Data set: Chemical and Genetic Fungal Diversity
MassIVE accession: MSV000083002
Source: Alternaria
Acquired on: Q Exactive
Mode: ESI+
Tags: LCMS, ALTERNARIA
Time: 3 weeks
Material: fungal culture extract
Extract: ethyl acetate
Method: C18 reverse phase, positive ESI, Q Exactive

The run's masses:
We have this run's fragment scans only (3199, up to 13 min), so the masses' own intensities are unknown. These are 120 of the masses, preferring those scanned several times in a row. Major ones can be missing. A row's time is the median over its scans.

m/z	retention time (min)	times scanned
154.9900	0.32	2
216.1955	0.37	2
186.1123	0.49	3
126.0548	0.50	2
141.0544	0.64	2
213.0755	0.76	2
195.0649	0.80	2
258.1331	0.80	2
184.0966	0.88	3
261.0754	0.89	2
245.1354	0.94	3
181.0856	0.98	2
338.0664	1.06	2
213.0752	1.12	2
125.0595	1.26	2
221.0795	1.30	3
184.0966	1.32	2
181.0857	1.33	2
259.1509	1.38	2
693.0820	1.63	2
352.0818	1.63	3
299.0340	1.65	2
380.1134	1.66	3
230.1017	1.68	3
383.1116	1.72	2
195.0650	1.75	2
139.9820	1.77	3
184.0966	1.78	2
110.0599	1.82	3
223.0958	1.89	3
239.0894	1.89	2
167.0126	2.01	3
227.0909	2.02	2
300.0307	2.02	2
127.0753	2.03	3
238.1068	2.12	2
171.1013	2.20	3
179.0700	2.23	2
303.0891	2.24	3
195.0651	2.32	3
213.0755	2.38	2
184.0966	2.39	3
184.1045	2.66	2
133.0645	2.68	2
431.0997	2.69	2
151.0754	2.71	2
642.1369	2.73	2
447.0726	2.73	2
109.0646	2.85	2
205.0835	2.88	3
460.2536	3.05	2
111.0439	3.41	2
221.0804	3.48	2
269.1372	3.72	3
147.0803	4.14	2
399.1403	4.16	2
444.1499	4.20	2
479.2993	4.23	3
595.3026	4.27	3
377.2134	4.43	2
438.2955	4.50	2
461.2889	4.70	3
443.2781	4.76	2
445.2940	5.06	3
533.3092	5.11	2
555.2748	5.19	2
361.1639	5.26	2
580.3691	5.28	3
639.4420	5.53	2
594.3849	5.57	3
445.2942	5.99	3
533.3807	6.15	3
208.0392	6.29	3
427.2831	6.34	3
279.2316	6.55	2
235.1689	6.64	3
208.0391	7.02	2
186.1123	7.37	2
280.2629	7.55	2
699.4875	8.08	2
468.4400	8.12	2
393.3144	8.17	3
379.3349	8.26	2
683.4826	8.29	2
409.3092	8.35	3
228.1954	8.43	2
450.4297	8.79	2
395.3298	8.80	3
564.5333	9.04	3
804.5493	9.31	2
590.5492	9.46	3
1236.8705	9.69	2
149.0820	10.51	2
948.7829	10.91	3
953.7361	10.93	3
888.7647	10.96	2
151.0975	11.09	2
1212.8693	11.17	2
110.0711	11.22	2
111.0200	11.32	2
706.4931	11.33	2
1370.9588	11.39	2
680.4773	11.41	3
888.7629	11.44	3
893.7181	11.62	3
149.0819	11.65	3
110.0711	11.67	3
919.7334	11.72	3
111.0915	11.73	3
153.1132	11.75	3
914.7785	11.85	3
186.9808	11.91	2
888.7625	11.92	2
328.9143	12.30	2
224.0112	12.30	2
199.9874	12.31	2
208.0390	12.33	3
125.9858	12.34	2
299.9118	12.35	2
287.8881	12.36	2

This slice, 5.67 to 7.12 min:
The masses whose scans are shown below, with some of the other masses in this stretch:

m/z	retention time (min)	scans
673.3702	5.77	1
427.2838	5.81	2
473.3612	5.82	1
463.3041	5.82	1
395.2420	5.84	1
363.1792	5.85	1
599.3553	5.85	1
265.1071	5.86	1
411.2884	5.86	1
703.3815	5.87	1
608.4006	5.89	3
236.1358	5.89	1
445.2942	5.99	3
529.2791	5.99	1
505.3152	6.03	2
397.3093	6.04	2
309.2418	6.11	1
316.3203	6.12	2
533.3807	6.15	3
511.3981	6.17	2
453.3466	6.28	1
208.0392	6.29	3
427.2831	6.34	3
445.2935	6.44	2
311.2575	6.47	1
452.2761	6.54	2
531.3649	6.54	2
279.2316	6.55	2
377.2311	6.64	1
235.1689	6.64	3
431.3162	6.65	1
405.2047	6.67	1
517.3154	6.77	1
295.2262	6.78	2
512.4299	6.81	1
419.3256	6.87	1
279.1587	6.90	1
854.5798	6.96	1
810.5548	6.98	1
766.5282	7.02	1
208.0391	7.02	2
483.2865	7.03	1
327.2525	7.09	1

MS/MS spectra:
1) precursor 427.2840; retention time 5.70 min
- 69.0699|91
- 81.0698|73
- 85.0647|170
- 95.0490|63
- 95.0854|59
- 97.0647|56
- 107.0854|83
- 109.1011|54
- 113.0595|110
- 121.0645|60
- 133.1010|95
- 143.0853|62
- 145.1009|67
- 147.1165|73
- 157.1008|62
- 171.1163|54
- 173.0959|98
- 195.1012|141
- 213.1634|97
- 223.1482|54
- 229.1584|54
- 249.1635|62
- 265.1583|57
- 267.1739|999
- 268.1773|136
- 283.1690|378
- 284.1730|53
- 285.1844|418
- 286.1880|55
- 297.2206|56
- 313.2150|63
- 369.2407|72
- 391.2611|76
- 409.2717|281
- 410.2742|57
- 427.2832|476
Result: Composition C27H39O4+; not identified further. (p = 1.00)

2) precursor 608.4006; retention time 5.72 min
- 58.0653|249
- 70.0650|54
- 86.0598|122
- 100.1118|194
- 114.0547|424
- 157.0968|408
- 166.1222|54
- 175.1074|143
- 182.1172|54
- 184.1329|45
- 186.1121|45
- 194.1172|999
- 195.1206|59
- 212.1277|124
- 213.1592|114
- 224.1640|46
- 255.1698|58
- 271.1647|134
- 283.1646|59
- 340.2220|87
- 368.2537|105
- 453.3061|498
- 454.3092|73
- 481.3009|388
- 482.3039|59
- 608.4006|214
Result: Composition C31H54N5O7+; not identified further. (p = 1.00)

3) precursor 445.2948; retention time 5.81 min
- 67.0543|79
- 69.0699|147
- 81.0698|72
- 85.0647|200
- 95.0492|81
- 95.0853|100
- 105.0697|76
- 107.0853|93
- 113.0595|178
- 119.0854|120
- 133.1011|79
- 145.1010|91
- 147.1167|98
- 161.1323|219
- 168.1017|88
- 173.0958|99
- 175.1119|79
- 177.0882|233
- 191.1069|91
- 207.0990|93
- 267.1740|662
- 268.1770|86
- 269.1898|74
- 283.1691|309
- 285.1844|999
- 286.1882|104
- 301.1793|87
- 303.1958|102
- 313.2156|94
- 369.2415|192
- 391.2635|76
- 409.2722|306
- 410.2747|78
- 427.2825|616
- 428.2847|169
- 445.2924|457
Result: Composition C27H41O5+; not identified further. (p = 1.00)

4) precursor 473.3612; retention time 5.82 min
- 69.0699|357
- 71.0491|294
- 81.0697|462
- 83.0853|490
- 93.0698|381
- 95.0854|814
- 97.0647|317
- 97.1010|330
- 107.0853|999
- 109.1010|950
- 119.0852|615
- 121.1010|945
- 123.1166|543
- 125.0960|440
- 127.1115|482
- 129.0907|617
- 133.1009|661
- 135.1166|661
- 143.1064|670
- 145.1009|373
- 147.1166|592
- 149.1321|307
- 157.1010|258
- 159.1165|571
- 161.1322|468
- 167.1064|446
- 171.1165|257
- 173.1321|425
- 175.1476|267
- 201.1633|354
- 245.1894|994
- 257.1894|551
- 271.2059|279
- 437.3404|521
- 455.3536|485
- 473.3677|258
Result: C30H49O4+; most likely C30H48O4 as [M+H]+. No structure assigned. (p = 0.80)

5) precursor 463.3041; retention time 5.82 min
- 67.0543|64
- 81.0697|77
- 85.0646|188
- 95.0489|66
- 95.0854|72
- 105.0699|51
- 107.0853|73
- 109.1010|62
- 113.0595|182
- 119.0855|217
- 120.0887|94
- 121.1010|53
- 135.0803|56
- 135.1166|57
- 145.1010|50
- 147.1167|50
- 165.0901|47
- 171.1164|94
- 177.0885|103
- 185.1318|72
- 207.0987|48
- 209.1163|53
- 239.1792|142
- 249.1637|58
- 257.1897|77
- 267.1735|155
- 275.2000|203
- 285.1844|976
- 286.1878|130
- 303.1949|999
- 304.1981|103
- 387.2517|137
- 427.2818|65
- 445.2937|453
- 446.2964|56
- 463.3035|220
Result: C27H43O6+; most likely C27H42O6 as [M+H]+. No structure assigned. (p = 0.95)

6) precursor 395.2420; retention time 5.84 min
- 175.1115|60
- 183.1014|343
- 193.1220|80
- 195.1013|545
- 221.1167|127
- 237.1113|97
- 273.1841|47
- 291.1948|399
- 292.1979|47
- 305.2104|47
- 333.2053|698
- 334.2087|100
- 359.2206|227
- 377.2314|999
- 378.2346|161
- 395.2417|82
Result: Tentative composition C22H35O6+. (p = 0.89)

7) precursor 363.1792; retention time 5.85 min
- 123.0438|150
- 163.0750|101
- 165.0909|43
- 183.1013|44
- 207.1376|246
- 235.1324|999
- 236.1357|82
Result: C20H27O6+; most likely C20H26O6 as [M+H]+. No structure assigned. (p = 0.82)

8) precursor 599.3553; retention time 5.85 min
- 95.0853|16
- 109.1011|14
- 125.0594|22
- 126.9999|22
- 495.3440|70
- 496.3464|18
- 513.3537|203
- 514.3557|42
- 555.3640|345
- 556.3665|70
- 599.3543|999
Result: Tentative composition C33H52NaO8+. (p = 0.59)

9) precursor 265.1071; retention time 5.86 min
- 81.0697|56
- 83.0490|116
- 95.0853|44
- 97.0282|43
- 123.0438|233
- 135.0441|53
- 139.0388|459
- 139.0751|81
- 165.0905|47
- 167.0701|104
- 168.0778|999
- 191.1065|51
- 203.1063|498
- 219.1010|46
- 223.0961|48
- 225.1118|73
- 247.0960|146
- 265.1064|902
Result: Composition C14H17O5+; not identified further. (p = 1.00)

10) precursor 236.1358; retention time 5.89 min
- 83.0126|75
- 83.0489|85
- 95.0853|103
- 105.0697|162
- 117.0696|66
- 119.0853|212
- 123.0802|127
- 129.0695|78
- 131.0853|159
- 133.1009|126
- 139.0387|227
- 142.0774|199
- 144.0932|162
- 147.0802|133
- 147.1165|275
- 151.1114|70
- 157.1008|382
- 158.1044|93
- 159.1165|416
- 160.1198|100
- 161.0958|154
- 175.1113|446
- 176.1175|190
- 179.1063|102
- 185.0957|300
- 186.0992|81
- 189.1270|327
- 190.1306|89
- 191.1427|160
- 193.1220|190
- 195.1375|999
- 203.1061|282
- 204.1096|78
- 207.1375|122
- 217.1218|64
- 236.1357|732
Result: C14H19O3+; most likely C14H18O3 as [M+H]+. No structure assigned. What was isolated is the M+1 isotope of that ion. (p = 0.80)

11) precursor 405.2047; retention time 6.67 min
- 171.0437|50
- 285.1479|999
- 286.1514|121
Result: C26H29O4+; most likely C26H28O4 as [M+H]+. No structure assigned. (p = 0.84)

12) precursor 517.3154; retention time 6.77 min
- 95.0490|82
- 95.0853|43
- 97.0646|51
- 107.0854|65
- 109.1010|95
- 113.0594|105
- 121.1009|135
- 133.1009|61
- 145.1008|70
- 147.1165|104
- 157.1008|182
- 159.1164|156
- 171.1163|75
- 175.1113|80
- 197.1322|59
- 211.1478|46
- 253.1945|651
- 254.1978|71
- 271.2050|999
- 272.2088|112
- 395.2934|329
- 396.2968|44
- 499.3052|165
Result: C30H45O7+; most likely C30H44O7 as [M+H]+. No structure assigned. (p = 0.98)

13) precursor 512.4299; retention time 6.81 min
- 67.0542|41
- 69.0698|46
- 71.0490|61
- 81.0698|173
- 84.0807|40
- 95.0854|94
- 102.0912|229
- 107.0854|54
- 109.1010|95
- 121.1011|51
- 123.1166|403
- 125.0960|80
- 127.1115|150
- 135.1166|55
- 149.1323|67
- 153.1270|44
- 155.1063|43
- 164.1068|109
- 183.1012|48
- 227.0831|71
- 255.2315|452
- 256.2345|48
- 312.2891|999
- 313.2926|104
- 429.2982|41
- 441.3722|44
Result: Tentative composition C30H58NO5+. (p = 0.76)

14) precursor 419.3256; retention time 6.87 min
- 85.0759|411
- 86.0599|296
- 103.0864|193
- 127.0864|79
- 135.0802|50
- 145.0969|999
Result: C25H43N2O3+ fits the precursor's mass; [M+H]+ of C25H42N2O3. Structure not assigned.

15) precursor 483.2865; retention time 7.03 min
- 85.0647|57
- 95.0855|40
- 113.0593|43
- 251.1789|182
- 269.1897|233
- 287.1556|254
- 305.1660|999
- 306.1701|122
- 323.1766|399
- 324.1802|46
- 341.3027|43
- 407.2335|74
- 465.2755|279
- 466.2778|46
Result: Neutral losses: H2O to 465.2755. By mass alone: 85.0647 C5H9O+.

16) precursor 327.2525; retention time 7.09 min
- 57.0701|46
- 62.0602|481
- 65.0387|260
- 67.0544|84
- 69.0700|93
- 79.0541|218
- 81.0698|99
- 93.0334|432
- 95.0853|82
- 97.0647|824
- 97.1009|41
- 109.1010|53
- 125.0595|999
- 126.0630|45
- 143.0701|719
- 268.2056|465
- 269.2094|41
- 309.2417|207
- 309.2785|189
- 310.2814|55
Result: Neutral losses: H2O to 309.2417. C19H35O4+; most likely C19H34O4 as [M+H]+. No structure assigned. (p = 0.89)

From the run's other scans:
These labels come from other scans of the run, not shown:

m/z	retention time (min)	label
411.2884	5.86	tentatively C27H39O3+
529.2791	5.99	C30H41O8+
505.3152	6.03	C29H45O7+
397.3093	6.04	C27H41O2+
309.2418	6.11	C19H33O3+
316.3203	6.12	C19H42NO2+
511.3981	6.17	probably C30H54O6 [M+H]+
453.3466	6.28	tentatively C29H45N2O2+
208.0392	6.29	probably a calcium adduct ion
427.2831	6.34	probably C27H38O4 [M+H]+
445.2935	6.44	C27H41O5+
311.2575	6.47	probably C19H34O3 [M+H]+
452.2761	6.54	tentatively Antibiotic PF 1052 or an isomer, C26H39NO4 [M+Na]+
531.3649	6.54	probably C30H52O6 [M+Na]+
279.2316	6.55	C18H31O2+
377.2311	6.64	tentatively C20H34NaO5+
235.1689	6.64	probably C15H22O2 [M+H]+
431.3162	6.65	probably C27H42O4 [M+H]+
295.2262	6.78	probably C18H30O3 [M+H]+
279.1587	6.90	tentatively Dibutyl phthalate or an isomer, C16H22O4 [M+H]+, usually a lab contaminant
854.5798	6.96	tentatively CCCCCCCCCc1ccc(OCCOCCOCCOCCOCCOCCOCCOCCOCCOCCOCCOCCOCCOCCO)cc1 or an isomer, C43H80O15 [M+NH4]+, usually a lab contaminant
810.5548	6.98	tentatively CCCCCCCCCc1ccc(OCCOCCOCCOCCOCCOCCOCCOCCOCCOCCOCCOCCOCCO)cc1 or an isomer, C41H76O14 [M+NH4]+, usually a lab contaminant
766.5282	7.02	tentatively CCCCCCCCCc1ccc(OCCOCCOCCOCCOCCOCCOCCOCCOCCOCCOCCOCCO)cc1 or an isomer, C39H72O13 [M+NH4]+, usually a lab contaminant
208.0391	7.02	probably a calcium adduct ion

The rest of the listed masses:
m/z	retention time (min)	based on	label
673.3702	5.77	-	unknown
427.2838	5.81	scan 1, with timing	probably [M+H-2H2O]+ of the molecule that gives 463.3041 (C27H42O6)
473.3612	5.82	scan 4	probably C30H48O4 [M+H]+
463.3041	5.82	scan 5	probably C27H42O6 [M+H]+
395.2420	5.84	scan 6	tentatively C22H35O6+
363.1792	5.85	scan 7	probably C20H26O6 [M+H]+
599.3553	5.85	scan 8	tentatively C33H52NaO8+
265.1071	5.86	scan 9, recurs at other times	C14H17O5+ (perhaps background, or a peak's tail)
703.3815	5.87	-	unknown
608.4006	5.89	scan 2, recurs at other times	C31H54N5O7+ (perhaps background, or a peak's tail)
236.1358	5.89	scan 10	perhaps an isotope peak of C14H19O3+
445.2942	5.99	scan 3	C27H41O5+
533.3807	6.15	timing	probably [M+Na]+ of the molecule that gives 511.3981 (C30H54O6)
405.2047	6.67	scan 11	probably C26H28O4 [M+H]+
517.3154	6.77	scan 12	probably C30H44O7 [M+H]+
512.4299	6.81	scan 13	tentatively C30H58NO5+
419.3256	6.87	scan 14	probably C25H42N2O3 [M+H]+
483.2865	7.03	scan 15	unknown
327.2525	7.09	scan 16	probably C19H34O4 [M+H]+

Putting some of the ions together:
- At 5.82 min, 2 masses probably come from one molecule, C27H42O6: 463.3041 [M+H]+ and 427.2838 [M+H-2H2O]+.
- At 6.17 min, 2 masses probably come from one molecule, C30H54O6: 511.3981 [M+H]+ and 533.3807 [M+Na]+.